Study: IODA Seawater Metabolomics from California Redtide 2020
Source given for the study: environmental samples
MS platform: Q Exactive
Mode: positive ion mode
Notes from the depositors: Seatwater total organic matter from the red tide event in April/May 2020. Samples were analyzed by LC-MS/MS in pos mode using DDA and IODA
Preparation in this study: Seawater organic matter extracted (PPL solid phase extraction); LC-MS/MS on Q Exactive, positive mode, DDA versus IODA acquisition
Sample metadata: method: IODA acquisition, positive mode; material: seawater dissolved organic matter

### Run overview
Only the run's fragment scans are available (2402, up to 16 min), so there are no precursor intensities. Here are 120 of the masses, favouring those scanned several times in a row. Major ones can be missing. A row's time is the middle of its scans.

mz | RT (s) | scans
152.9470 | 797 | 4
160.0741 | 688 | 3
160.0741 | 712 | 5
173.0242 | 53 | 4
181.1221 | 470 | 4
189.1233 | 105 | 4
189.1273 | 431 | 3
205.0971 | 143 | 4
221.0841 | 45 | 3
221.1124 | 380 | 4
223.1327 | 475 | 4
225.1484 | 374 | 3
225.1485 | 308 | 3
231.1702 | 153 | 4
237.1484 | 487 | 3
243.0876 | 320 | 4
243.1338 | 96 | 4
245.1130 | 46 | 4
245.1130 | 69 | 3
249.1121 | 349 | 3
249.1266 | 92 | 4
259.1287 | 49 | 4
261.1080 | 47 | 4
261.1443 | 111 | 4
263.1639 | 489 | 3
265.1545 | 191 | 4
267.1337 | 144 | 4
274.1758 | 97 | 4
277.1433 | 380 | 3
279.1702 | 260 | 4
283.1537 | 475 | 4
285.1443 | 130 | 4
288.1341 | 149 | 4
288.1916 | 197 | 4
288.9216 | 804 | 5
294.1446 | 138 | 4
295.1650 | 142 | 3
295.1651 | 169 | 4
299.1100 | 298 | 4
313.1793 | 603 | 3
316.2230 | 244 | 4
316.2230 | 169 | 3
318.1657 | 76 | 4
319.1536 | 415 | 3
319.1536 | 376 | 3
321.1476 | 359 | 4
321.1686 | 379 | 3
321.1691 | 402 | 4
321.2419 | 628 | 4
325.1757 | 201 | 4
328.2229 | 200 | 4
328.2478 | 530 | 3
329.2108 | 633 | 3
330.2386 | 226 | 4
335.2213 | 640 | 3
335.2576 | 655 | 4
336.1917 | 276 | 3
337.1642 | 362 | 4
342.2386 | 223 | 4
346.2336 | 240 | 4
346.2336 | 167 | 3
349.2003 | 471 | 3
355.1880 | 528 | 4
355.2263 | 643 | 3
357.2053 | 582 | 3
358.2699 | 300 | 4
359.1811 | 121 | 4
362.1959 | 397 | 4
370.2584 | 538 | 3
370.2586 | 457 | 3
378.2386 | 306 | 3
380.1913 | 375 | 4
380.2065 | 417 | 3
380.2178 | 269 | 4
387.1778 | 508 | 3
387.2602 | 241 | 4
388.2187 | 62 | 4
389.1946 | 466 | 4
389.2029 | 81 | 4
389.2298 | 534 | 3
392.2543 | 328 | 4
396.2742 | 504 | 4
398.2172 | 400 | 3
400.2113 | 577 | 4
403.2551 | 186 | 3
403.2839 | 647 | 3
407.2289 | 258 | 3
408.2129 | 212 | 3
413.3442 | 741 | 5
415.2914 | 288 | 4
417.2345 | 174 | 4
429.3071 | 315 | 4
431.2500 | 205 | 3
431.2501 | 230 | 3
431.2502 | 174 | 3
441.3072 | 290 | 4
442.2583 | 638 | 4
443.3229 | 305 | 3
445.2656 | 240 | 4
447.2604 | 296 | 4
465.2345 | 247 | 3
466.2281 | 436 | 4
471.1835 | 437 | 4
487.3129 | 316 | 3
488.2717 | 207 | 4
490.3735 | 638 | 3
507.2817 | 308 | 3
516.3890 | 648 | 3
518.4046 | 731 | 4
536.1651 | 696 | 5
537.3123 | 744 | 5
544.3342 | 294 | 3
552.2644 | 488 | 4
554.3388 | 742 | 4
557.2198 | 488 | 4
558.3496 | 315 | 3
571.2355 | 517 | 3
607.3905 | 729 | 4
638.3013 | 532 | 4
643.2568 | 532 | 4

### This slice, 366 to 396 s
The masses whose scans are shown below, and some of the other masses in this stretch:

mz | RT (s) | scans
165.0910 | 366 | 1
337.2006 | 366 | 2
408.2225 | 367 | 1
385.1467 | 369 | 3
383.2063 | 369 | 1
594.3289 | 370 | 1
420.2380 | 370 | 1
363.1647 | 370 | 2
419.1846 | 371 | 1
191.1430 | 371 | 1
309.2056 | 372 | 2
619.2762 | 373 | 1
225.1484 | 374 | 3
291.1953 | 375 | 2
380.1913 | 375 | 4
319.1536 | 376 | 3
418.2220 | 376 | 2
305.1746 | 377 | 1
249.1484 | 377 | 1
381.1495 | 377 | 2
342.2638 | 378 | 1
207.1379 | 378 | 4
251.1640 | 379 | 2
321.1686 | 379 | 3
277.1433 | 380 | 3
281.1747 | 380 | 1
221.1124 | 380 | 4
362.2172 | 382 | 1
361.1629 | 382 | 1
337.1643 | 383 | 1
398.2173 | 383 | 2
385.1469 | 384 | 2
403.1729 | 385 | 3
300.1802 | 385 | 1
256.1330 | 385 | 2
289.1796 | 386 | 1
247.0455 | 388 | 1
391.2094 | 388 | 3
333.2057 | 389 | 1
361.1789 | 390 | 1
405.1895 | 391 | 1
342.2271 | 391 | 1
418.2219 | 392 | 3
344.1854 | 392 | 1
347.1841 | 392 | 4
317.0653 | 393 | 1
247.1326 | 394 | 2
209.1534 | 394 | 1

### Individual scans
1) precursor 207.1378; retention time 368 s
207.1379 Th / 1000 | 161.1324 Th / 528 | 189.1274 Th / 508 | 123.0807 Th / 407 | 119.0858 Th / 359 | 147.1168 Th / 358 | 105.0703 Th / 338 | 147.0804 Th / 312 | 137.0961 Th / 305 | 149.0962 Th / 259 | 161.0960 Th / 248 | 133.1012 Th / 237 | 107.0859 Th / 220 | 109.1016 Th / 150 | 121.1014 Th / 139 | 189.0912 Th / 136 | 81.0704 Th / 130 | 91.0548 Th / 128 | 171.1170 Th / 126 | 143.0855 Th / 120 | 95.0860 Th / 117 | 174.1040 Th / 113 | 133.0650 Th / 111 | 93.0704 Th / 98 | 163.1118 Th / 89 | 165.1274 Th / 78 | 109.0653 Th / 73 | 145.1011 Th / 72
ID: Ion formula C13H19O2+; adduct and structure open.
Annotated peaks: 81.0704 C6H9+ | 91.0548 C7H7+ | 93.0704 C7H9+ | 95.0860 C7H11+ | 105.0703 C8H9+ | 107.0859 C8H11+ | 109.0653 C7H9O+ | 109.1016 C8H13+ | 119.0858 C9H11+ | 123.0807 C8H11O+ | 133.0650 C9H9O+ | 137.0961 C9H13O+ | 143.0855 C11H11+ | 147.0804 C10H11O+ | 147.1168 C11H15+ | 149.0962 C10H13O+ | 161.0960 C11H13O+ | 161.1324 C12H17+ | 163.1118 C11H15O+ | 165.1274 C11H17O+ | 171.1170 C13H15+ | 174.1040 C12H14O+• | 189.1274 C13H17O+ | 207.1379 C13H19O2+ precursor

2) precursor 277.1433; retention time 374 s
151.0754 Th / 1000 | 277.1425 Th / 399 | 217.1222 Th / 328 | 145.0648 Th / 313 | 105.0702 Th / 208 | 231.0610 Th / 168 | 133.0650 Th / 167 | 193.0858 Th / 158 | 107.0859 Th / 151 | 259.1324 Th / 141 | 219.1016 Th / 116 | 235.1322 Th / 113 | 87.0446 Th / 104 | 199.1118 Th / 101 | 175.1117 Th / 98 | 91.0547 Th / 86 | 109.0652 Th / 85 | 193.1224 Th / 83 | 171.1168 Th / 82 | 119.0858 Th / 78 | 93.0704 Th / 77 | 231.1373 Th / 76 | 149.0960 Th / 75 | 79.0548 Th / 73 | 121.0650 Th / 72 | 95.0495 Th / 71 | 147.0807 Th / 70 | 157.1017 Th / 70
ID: Ion formula C16H21O4+; adduct and structure open.
Annotated peaks: 79.0548 C6H7+ | 87.0446 C4H7O2+ | 91.0547 C7H7+ | 93.0704 C7H9+ | 95.0495 C6H7O+ | 105.0702 C8H9+ | 107.0859 C8H11+ | 109.0652 C7H9O+ | 119.0858 C9H11+ | 121.0650 C8H9O+ | 133.0650 C9H9O+ | 145.0648 C10H9O+ | 147.0807 C10H11O+ | 149.0960 C10H13O+ | 151.0754 C9H11O2+ | 157.1017 C12H13+ | 171.1168 C13H15+ | 175.1117 C12H15O+ | 193.0858 C11H13O3+ | 193.1224 C12H17O2+ | 199.1118 C14H15O+ | 217.1222 C14H17O2+ | 219.1016 C13H15O3+ | 231.1373 C15H19O2+ | 235.1322 C14H19O3+ | 259.1324 C16H19O3+ | 277.1425 C16H21O4+ precursor

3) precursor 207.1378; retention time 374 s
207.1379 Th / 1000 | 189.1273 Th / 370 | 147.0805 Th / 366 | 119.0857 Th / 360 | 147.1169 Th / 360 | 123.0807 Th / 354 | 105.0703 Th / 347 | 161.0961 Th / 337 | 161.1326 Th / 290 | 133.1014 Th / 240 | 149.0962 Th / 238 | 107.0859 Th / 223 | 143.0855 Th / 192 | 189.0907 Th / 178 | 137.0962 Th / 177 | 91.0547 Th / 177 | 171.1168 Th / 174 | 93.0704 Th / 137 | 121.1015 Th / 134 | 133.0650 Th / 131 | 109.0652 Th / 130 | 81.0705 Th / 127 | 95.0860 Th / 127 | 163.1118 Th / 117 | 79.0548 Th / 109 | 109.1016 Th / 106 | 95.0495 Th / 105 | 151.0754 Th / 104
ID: Ion formula C13H19O2+; adduct and structure open.
Annotated peaks: 79.0548 C6H7+ | 81.0705 C6H9+ | 91.0547 C7H7+ | 93.0704 C7H9+ | 95.0495 C6H7O+ | 95.0860 C7H11+ | 105.0703 C8H9+ | 107.0859 C8H11+ | 109.0652 C7H9O+ | 109.1016 C8H13+ | 119.0857 C9H11+ | 123.0807 C8H11O+ | 133.0650 C9H9O+ | 137.0962 C9H13O+ | 143.0855 C11H11+ | 147.0805 C10H11O+ | 147.1169 C11H15+ | 149.0962 C10H13O+ | 151.0754 C9H11O2+ | 161.0961 C11H13O+ | 161.1326 C12H17+ | 163.1118 C11H15O+ | 171.1168 C13H15+ | 189.1273 C13H17O+ | 207.1379 C13H19O2+ precursor

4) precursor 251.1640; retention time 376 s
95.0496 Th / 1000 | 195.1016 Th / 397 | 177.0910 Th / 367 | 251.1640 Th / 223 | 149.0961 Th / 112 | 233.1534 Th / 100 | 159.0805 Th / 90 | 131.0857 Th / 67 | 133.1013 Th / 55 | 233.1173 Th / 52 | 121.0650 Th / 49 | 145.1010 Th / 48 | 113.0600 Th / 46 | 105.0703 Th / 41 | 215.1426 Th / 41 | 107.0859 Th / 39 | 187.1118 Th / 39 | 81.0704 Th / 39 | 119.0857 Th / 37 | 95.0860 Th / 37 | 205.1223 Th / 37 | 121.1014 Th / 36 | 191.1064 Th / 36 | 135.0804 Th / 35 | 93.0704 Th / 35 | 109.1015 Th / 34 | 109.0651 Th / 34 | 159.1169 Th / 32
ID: Ion formula C15H23O3+; adduct and structure open.
Annotated peaks: 95.0496 C6H7O+ | 105.0703 C8H9+ | 113.0600 C6H9O2+ | 121.0650 C8H9O+ | 149.0961 C10H13O+ | 177.0910 C11H13O2+ | 195.1016 C11H15O3+ | 215.1426 C15H19O+ | 233.1534 C15H21O2+ | 251.1640 C15H23O3+ precursor

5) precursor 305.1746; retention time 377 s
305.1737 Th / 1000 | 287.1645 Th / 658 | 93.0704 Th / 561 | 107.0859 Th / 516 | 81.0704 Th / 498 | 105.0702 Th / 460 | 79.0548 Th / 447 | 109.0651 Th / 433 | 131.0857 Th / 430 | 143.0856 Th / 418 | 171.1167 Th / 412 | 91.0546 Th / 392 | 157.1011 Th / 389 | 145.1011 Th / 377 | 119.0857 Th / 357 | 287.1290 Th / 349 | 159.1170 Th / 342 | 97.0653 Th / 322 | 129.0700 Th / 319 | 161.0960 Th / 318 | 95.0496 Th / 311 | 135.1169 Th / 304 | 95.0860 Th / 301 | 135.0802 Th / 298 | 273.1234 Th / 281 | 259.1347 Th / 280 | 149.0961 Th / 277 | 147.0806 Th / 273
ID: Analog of 11-Ketotestosterone (CC12CCC(=O)C=C1CCC1C2C(=O)CC2(C)C(O)CCC12); mass difference +1.9793, +O -CH2. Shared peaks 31, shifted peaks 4. Likely C18H24O4, observed as [M+H]+. The formula is firmer than the structure.
Annotated peaks: 79.0548 C6H7+ | 81.0704 C6H9+ | 91.0546 C7H7+ | 93.0704 C7H9+ | 95.0496 C6H7O+ | 95.0860 C7H11+ | 97.0653 C6H9O+ | 105.0702 C8H9+ | 107.0859 C8H11+ | 109.0651 C7H9O+ | 119.0857 C9H11+ | 129.0700 C10H9+ | 135.0802 C9H11O+ | 143.0856 C11H11+ | 147.0806 C10H11O+ | 149.0961 C10H13O+ | 157.1011 C12H13+ | 159.1170 C12H15+ | 161.0960 C11H13O+ | 171.1167 C13H15+ | 305.1737 C18H25O4+ precursor

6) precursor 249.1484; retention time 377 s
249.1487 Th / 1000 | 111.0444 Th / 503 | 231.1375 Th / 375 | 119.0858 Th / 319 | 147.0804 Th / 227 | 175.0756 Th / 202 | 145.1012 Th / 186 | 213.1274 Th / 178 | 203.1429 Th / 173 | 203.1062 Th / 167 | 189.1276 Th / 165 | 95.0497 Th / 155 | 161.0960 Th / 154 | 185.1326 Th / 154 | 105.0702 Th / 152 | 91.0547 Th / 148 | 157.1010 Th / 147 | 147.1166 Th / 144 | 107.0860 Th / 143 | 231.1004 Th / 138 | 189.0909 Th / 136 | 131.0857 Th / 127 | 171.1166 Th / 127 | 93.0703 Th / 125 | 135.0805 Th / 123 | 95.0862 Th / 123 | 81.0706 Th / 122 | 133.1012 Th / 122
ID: Ion C15H21O3+, likely [M+H]+ of C15H20O3; structure open.
Annotated peaks: 81.0706 C6H9+ | 91.0547 C7H7+ | 93.0703 C7H9+ | 95.0497 C6H7O+ | 95.0862 C7H11+ | 105.0702 C8H9+ | 107.0860 C8H11+ | 111.0444 C6H7O2+ | 119.0858 C9H11+ | 135.0805 C9H11O+ | 147.0804 C10H11O+ | 147.1166 C11H15+ | 157.1010 C12H13+ | 161.0960 C11H13O+ | 171.1166 C13H15+ | 175.0756 C11H11O2+ | 185.1326 C14H17+ | 189.0909 C12H13O2+ | 189.1276 C13H17O+ | 203.1062 C13H15O2+ | 203.1429 C14H19O+ | 213.1274 C15H17O+ | 231.1375 C15H19O2+ | 249.1487 C15H21O3+ precursor

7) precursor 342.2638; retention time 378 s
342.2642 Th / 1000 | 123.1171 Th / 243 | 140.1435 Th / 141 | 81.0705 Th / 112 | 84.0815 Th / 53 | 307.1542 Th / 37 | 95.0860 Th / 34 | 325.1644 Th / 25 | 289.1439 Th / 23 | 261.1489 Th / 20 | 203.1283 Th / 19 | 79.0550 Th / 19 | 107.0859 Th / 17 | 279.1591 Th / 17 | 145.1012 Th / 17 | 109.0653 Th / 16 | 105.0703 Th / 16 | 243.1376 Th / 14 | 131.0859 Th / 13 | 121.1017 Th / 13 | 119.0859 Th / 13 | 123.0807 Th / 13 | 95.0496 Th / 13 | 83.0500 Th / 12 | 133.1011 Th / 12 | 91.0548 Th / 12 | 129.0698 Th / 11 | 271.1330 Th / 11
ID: Ion formula C19H36NO4+; adduct and structure open. Likely class: Fatty Acyls.
Annotated peaks: 79.0550 C6H7+ | 81.0705 C6H9+ | 83.0500 C5H7O+ | 84.0815 C5H10N+ | 91.0548 C7H7+ | 95.0496 C6H7O+ | 95.0860 C7H11+ | 105.0703 C8H9+ | 107.0859 C8H11+ | 109.0653 C7H9O+ | 119.0859 C9H11+ | 123.0807 C8H11O+ | 123.1171 C9H15+ | 129.0698 C10H9+ | 140.1435 C9H18N+ | 203.1283 C10H19O4+ | 342.2642 C19H36NO4+ precursor

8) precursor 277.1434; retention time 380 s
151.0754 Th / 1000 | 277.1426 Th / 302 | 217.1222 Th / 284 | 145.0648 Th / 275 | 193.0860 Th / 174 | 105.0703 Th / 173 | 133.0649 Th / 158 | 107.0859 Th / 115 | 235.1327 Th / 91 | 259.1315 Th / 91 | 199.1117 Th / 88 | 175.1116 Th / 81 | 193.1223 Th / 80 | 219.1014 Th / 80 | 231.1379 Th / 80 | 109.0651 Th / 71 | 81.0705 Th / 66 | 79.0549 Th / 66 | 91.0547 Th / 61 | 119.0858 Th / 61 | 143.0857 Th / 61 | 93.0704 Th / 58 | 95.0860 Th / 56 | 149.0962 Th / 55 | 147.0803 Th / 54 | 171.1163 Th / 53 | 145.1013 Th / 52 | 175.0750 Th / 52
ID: Ion formula C16H21O4+; adduct and structure open.
Annotated peaks: 79.0549 C6H7+ | 81.0705 C6H9+ | 91.0547 C7H7+ | 93.0704 C7H9+ | 95.0860 C7H11+ | 105.0703 C8H9+ | 107.0859 C8H11+ | 109.0651 C7H9O+ | 119.0858 C9H11+ | 133.0649 C9H9O+ | 143.0857 C11H11+ | 145.0648 C10H9O+ | 147.0803 C10H11O+ | 149.0962 C10H13O+ | 151.0754 C9H11O2+ | 171.1163 C13H15+ | 175.0750 C11H11O2+ | 175.1116 C12H15O+ | 193.0860 C11H13O3+ | 193.1223 C12H17O2+ | 199.1117 C14H15O+ | 217.1222 C14H17O2+ | 219.1014 C13H15O3+ | 231.1379 C15H19O2+ | 235.1327 C14H19O3+ | 277.1426 C16H21O4+ precursor

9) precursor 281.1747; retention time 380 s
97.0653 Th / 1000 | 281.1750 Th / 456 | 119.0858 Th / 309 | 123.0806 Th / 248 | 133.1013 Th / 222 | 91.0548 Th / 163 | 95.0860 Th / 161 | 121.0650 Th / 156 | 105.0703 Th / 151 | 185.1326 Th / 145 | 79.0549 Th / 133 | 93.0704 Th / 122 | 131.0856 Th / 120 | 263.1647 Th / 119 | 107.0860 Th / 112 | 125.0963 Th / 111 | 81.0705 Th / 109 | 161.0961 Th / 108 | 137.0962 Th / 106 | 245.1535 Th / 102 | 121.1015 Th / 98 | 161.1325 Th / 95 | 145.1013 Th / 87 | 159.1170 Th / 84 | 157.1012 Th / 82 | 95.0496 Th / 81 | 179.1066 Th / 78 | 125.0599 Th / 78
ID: Ion C16H25O4+, likely [M+H]+ of C16H24O4; structure open.
Annotated peaks: 79.0549 C6H7+ | 81.0705 C6H9+ | 91.0548 C7H7+ | 93.0704 C7H9+ | 95.0496 C6H7O+ | 95.0860 C7H11+ | 97.0653 C6H9O+ | 105.0703 C8H9+ | 107.0860 C8H11+ | 119.0858 C9H11+ | 121.0650 C8H9O+ | 123.0806 C8H11O+ | 125.0599 C7H9O2+ | 125.0963 C8H13O+ | 137.0962 C9H13O+ | 159.1170 C12H15+ | 161.0961 C11H13O+ | 161.1325 C12H17+ | 179.1066 C11H15O2+ | 185.1326 C14H17+ | 245.1535 C16H21O2+ | 263.1647 C16H23O3+ | 281.1750 C16H25O4+ precursor
Candidates for C16H24O4 [M+H]+, with the chance of each: CC1CCCC=CC2CC(O)CC2C(O)C=CC(=O)O1: 0.13 | C=C1C(C)OC2OC3(C)CCC4C(C)CCC1C24OO3: 0.11 | CC1CCC2C(C)C(=O)CC3OC4(C)CCC1C32OO4: 0.05 | none of these: 0.71

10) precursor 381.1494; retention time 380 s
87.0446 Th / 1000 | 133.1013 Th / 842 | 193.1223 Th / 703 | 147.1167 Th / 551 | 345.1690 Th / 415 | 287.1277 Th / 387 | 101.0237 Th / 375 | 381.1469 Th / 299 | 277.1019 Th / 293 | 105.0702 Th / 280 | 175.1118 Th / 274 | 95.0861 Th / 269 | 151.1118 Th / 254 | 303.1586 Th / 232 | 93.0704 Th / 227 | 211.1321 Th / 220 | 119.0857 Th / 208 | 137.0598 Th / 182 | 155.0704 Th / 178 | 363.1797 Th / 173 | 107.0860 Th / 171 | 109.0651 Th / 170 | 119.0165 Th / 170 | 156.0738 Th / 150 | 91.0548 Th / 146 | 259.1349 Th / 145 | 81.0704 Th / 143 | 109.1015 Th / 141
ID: By mass alone: 155.0704 C8H11O3+, 151.1118 C10H15O+, 147.1167 C11H15+, 119.0857 C9H11+, 109.1015 C8H13+, 109.0651 C7H9O+, 107.0860 C8H11+, 105.0702 C8H9+, 101.0237 C4H5O3+, 95.0861 C7H11+, 93.0704 C7H9+, 91.0548 C7H7+, 87.0446 C4H7O2+, 81.0704 C6H9+.

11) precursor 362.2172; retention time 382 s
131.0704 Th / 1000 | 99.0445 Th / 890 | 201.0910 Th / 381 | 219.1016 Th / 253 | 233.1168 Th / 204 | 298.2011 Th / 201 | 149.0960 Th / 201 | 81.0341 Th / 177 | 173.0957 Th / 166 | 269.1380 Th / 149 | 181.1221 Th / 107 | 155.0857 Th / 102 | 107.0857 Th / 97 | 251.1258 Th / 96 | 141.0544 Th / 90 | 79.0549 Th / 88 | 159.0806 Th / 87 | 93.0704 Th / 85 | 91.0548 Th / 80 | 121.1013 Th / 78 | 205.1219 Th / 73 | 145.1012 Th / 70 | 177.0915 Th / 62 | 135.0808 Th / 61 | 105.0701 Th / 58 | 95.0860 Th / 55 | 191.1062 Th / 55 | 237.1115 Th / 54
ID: Ion formula probably C17H32NO7+. This ion alone may not settle the call.
Annotated peaks: 79.0549 C6H7+ | 81.0341 C5H5O+ | 91.0548 C7H7+ | 93.0704 C7H9+ | 95.0860 C7H11+ | 99.0445 C5H7O2+ | 105.0701 C8H9+ | 107.0857 C8H11+ | 131.0704 C6H11O3+ | 135.0808 C9H11O+ | 141.0544 C7H9O3+ | 149.0960 C10H13O+ | 155.0857 C12H11+ | 159.0806 C11H11O+ | 173.0957 C12H13O+ | 177.0915 C11H13O2+ | 181.1221 C11H17O2+ | 191.1062 C12H15O2+ | 233.1168 C14H17O3+ | 269.1380 C14H21O5+ | 298.2011 C16H28NO4+

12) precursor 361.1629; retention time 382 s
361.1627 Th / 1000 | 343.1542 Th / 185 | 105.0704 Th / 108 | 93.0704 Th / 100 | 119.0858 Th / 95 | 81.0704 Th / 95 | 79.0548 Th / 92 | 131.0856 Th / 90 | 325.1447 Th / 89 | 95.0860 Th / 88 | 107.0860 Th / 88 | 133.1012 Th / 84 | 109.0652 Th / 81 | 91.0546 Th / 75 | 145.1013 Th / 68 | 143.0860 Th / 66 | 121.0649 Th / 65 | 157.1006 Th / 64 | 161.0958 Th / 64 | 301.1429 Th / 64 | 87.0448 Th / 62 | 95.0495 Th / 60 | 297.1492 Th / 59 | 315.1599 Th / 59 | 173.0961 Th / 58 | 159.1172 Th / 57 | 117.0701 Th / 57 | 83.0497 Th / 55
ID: Ion C20H25O6+, likely [M+H]+ of C20H24O6; structure open.
Annotated peaks: 79.0548 C6H7+ | 81.0704 C6H9+ | 83.0497 C5H7O+ | 87.0448 C4H7O2+ | 91.0546 C7H7+ | 93.0704 C7H9+ | 95.0495 C6H7O+ | 95.0860 C7H11+ | 105.0704 C8H9+ | 107.0860 C8H11+ | 109.0652 C7H9O+ | 117.0701 C9H9+ | 119.0858 C9H11+ | 121.0649 C8H9O+ | 143.0860 C11H11+ | 157.1006 C12H13+ | 159.1172 C12H15+ | 161.0958 C11H13O+ | 173.0961 C12H13O+ | 297.1492 C19H21O3+ | 301.1429 C18H21O4+ | 315.1599 C19H23O4+ | 325.1447 C20H21O4+ | 343.1542 C20H23O5+ | 361.1627 C20H25O6+ precursor
Candidates for C20H24O6 [M+H]+, with the chance of each: Triptolide, CC(C)C12OC1C1OC13C1(C)CCC4=C(COC4=O)C1CC1OC13C2O: 0.12 | none of these: 0.88

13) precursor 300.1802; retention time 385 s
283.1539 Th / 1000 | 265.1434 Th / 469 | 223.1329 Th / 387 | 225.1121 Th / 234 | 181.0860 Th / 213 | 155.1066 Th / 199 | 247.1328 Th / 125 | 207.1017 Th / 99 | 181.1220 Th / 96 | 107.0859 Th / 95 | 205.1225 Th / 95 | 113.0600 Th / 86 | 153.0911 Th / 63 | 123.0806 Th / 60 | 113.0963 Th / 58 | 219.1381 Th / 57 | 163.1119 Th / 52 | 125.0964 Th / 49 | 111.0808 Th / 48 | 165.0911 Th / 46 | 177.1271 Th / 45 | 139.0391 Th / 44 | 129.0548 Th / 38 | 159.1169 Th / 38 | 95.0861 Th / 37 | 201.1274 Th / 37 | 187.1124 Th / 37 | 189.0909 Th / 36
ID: Ion C15H26NO5+, likely [M+NH4]+ of C15H22O5; structure open.
Annotated peaks: 107.0859 C8H11+ | 111.0808 C7H11O+ | 113.0600 C6H9O2+ | 113.0963 C7H13O+ | 123.0806 C8H11O+ | 125.0964 C8H13O+ | 139.0391 C7H7O3+ | 153.0911 C9H13O2+ | 155.1066 C9H15O2+ | 163.1119 C11H15O+ | 165.0911 C10H13O2+ | 177.1271 C12H17O+ | 181.0860 C10H13O3+ | 181.1220 C11H17O2+ | 205.1225 C13H17O2+ | 207.1017 C12H15O3+ | 219.1381 C14H19O2+ | 223.1329 C13H19O3+ | 225.1121 C12H17O4+ | 247.1328 C15H19O3+ | 265.1434 C15H21O4+ | 283.1539 C15H23O5+

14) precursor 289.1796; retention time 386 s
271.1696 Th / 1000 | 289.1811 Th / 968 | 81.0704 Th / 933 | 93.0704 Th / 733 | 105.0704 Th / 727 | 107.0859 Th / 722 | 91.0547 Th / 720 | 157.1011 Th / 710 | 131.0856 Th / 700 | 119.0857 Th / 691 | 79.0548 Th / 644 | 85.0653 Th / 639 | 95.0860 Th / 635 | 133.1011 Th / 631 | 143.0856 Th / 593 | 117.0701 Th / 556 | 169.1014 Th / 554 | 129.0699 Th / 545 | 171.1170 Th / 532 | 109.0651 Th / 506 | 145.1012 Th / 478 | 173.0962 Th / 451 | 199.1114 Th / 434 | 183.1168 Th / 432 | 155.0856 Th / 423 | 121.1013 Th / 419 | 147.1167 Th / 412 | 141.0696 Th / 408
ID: Ion formula C18H25O3+; adduct and structure open.
Annotated peaks: 79.0548 C6H7+ | 81.0704 C6H9+ | 85.0653 C5H9O+ | 91.0547 C7H7+ | 93.0704 C7H9+ | 95.0860 C7H11+ | 105.0704 C8H9+ | 107.0859 C8H11+ | 109.0651 C7H9O+ | 117.0701 C9H9+ | 119.0857 C9H11+ | 129.0699 C10H9+ | 141.0696 C11H9+ | 143.0856 C11H11+ | 147.1167 C11H15+ | 155.0856 C12H11+ | 157.1011 C12H13+ | 169.1014 C13H13+ | 171.1170 C13H15+ | 173.0962 C12H13O+ | 183.1168 C14H15+ | 199.1114 C14H15O+ | 271.1696 C18H23O2+ | 289.1811 C18H25O3+ precursor

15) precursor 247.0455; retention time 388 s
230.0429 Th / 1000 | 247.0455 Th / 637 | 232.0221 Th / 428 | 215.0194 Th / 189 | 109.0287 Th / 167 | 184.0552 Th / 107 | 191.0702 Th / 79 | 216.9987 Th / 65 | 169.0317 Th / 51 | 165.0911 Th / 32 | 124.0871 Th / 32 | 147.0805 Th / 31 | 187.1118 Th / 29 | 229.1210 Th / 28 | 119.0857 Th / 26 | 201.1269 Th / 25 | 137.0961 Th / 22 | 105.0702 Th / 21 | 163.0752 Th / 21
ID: Ion C10H15O3S2+, likely [M+H]+ of C10H14O3S2; structure open.
Annotated peaks: 109.0287 C6H5O2+ | 169.0317 C8H9O2S+ | 184.0552 C9H12O2S+• | 215.0194 C9H11O2S2+ | 216.9987 C8H9O3S2+ | 230.0429 C10H14O2S2+• | 232.0221 C9H12O3S2+• | 247.0455 C10H15O3S2+ precursor
Candidates for C10H14O3S2 [M+H]+, with the chance of each: COc1cc([S+](C)[O-])c(OC)cc1SC (in silico): 0.18 | none of these: 0.82

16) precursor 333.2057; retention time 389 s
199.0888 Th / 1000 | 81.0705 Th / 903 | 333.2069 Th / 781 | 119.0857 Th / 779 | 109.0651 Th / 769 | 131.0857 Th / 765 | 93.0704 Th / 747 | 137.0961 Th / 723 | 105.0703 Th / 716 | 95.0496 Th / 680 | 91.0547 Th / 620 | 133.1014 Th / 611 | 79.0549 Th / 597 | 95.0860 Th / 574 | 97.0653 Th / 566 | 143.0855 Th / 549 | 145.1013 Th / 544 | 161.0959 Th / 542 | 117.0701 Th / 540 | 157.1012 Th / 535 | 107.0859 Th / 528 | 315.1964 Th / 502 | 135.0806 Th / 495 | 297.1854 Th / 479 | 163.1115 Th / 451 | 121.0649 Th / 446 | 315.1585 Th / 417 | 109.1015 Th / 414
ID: Ion formula C20H29O4+; adduct and structure open.
Annotated peaks: 79.0549 C6H7+ | 81.0705 C6H9+ | 91.0547 C7H7+ | 93.0704 C7H9+ | 95.0496 C6H7O+ | 95.0860 C7H11+ | 97.0653 C6H9O+ | 105.0703 C8H9+ | 107.0859 C8H11+ | 109.0651 C7H9O+ | 109.1015 C8H13+ | 117.0701 C9H9+ | 119.0857 C9H11+ | 121.0649 C8H9O+ | 135.0806 C9H11O+ | 137.0961 C9H13O+ | 143.0855 C11H11+ | 157.1012 C12H13+ | 161.0959 C11H13O+ | 163.1115 C11H15O+ | 297.1854 C20H25O2+ | 315.1964 C20H27O3+ | 333.2069 C20H29O4+ precursor

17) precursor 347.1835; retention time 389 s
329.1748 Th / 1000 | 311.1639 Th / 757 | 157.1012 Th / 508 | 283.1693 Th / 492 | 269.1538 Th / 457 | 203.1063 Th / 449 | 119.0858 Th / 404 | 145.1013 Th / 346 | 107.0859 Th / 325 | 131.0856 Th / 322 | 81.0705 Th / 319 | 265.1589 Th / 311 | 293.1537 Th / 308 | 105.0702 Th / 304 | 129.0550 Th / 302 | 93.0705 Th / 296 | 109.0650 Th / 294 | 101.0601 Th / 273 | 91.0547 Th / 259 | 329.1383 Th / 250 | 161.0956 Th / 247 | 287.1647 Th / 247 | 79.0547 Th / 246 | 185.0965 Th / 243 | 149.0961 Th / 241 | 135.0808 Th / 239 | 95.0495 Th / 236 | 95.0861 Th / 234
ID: Neutral losses: 2 H2O to 311.1639. By mass alone: 157.1012 C12H13+, 149.0961 C10H13O+, 135.0808 C9H11O+, 129.0550 C6H9O3+, 119.0858 C9H11+, 109.0650 C7H9O+, 107.0859 C8H11+, 105.0702 C8H9+, 101.0601 C5H9O2+, 95.0861 C7H11+, 95.0495 C6H7O+, 93.0705 C7H9+, 91.0547 C7H7+, 81.0705 C6H9+, 79.0547 C6H7+. Possible markers: 91.0547 (benzyl or tropylium). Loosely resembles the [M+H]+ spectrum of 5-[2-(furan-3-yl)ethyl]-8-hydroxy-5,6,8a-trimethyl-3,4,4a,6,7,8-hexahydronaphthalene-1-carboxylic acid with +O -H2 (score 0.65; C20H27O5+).

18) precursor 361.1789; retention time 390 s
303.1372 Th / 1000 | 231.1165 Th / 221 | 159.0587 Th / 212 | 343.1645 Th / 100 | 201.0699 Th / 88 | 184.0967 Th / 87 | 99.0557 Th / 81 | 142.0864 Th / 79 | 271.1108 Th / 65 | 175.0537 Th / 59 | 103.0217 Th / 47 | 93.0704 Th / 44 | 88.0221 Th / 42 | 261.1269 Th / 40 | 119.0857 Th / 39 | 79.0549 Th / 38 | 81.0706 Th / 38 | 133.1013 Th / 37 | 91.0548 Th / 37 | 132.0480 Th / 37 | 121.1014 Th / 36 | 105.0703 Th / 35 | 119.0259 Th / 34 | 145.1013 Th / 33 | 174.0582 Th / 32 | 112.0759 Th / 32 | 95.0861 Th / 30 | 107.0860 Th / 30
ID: Ion C16H29N2O5S+, likely [M+H]+ of C16H28N2O5S; structure open.
Annotated peaks: 88.0221 C3H6NS+ | 93.0704 C7H9+ | 99.0557 C4H7N2O+ | 103.0217 C4H7OS+ | 142.0864 C7H12NO2+ | 159.0587 C6H11N2OS+ | 184.0967 C9H14NO3+ | 201.0699 C8H13N2O2S+ | 231.1165 C10H19N2O2S+ | 271.1108 C12H19N2O3S+ | 303.1372 C13H23N2O4S+

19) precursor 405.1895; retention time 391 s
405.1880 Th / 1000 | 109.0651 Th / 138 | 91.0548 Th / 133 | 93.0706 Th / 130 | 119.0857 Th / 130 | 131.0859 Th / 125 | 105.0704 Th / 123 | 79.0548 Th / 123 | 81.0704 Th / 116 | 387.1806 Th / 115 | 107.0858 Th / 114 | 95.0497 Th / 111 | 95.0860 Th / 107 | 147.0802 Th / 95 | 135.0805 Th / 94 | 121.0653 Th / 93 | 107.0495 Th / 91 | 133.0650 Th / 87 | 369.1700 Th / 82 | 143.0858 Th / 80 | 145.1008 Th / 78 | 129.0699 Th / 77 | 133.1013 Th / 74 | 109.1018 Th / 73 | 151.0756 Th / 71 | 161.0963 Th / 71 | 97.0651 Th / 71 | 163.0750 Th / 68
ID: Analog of Atranone B (COC1=C(C(C)C)C2CC=C(C)C3OC(C)(O)C4C(=O)OC(=C(C)CCC2(C)OC1=O)C34); mass difference -42.0470, -C3H6. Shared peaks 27, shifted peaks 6. That gives C22H28O7 ([M+H]+). Treat the relationship as a lead only.
Annotated peaks: 79.0548 C6H7+ | 81.0704 C6H9+ | 91.0548 C7H7+ | 93.0706 C7H9+ | 95.0497 C6H7O+ | 95.0860 C7H11+ | 97.0651 C6H9O+ | 105.0704 C8H9+ | 107.0495 C7H7O+ | 107.0858 C8H11+ | 109.0651 C7H9O+ | 109.1018 C8H13+ | 119.0857 C9H11+ | 121.0653 C8H9O+ | 129.0699 C10H9+ | 133.0650 C9H9O+ | 135.0805 C9H11O+ | 143.0858 C11H11+ | 147.0802 C10H11O+ | 161.0963 C11H13O+ | 405.1880 C22H29O7+ precursor

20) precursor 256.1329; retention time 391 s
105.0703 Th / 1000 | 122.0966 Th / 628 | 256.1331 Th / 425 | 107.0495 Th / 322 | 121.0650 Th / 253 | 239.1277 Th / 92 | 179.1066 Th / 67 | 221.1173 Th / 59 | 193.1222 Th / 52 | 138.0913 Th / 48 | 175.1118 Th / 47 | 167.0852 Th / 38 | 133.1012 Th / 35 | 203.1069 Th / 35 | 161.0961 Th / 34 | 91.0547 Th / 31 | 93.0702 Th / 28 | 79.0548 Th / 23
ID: Ion C16H18NO2+, likely [M+H]+ of C16H17NO2; structure open.
Annotated peaks: 105.0703 C8H9+ | 107.0495 C7H7O+ | 121.0650 C8H9O+ | 122.0966 C8H12N+ | 138.0913 C8H12NO+ | 175.1118 C12H15O+ | 179.1066 C11H15O2+ | 256.1331 C16H18NO2+ precursor

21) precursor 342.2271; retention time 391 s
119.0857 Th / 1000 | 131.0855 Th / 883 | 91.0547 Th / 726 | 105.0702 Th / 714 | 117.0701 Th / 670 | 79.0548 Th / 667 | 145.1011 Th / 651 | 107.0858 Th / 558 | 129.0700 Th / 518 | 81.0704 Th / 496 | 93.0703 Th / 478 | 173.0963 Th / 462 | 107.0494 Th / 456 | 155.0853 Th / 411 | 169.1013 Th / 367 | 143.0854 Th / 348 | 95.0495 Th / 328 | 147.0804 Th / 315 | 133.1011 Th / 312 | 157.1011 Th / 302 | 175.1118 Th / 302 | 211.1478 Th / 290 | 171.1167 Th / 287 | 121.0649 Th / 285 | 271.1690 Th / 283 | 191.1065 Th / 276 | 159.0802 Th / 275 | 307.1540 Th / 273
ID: Ion formula C18H32NO5+; adduct and structure open.
Annotated peaks: 79.0548 C6H7+ | 81.0704 C6H9+ | 91.0547 C7H7+ | 93.0703 C7H9+ | 95.0495 C6H7O+ | 105.0702 C8H9+ | 107.0494 C7H7O+ | 107.0858 C8H11+ | 117.0701 C9H9+ | 119.0857 C9H11+ | 121.0649 C8H9O+ | 129.0700 C10H9+ | 143.0854 C11H11+ | 147.0804 C10H11O+ | 155.0853 C12H11+ | 157.1011 C12H13+ | 159.0802 C11H11O+ | 169.1013 C13H13+ | 171.1167 C13H15+ | 173.0963 C12H13O+ | 175.1118 C12H15O+ | 211.1478 C16H19+ | 271.1690 C18H23O2+

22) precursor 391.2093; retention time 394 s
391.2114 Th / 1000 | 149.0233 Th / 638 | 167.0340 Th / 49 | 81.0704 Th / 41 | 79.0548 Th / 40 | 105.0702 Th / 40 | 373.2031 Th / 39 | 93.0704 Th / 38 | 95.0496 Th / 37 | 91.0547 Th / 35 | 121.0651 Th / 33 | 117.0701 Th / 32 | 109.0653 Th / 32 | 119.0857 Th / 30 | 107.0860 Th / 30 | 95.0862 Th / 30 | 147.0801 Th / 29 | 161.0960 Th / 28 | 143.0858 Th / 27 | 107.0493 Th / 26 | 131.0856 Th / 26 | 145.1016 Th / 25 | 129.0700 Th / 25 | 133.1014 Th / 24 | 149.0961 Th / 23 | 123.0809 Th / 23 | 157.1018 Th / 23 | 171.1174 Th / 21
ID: Ion formula probably C22H31O6+. This scan alone may not settle the call.
Annotated peaks: 79.0548 C6H7+ | 81.0704 C6H9+ | 91.0547 C7H7+ | 93.0704 C7H9+ | 95.0496 C6H7O+ | 95.0862 C7H11+ | 105.0702 C8H9+ | 107.0493 C7H7O+ | 107.0860 C8H11+ | 109.0653 C7H9O+ | 117.0701 C9H9+ | 119.0857 C9H11+ | 121.0651 C8H9O+ | 143.0858 C11H11+ | 147.0801 C10H11O+ | 149.0233 C8H5O3+ | 161.0960 C11H13O+ | 167.0340 C8H7O4+ | 391.2114 C22H31O6+ precursor

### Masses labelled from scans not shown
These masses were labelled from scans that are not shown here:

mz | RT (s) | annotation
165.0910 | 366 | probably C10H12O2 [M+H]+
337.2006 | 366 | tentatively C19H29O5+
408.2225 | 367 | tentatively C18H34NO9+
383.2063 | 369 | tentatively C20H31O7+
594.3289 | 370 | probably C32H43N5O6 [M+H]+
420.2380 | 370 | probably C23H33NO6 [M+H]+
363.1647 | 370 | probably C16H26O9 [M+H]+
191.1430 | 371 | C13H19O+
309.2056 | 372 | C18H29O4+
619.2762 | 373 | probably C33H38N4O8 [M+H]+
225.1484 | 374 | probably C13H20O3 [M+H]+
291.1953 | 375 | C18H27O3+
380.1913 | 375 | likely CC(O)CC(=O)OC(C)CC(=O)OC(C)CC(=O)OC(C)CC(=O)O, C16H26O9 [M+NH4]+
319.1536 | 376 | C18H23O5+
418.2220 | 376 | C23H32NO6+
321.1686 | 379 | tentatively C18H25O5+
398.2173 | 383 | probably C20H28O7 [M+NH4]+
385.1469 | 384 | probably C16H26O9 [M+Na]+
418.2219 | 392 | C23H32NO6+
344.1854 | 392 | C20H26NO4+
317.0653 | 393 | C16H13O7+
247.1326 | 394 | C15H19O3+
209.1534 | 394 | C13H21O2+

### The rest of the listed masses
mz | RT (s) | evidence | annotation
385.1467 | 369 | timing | probably [M+Na]+ of the molecule that gives 363.1647 (C16H26O9)
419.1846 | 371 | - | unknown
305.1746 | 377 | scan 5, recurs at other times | probably C18H24O4 [M+H]+ (perhaps background, or a peak's tail)
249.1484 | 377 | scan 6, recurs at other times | probably C15H20O3 [M+H]+ (perhaps background, or a peak's tail)
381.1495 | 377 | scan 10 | unknown
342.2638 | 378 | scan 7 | C19H36NO4+
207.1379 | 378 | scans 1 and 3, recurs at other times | C13H19O2+ (perhaps background, or a peak's tail)
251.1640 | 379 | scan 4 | C15H23O3+
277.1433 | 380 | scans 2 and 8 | C16H21O4+
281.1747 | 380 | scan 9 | probably C16H24O4 [M+H]+
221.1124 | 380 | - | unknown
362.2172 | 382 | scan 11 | tentatively C17H32NO7+
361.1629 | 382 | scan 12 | probably C20H24O6 [M+H]+
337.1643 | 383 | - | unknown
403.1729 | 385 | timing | probably [M+Na]+ of the molecule that gives 398.2173 (C20H28O7)
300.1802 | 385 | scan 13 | probably C15H22O5 [M+NH4]+
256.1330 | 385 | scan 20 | probably C16H17NO2 [M+H]+
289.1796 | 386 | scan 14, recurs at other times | C18H25O3+ (perhaps background, or a peak's tail)
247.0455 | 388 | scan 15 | probably C10H14O3S2 [M+H]+
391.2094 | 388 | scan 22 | tentatively C22H31O6+
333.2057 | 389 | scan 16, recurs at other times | C20H29O4+ (perhaps background, or a peak's tail)
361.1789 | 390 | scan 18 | probably C16H28N2O5S [M+H]+
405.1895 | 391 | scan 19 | probably C22H28O7 [M+H]+
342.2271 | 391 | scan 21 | C18H32NO5+
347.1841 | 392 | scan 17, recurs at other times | unknown (perhaps background, or a peak's tail)

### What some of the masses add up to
- At 370 s, 2 masses probably come from one molecule, C16H26O9: 363.1647 [M+H]+ and 385.1467 [M+Na]+.
- At 383 s, 2 masses probably come from one molecule, C20H28O7: 398.2173 [M+NH4]+ and 403.1729 [M+Na]+.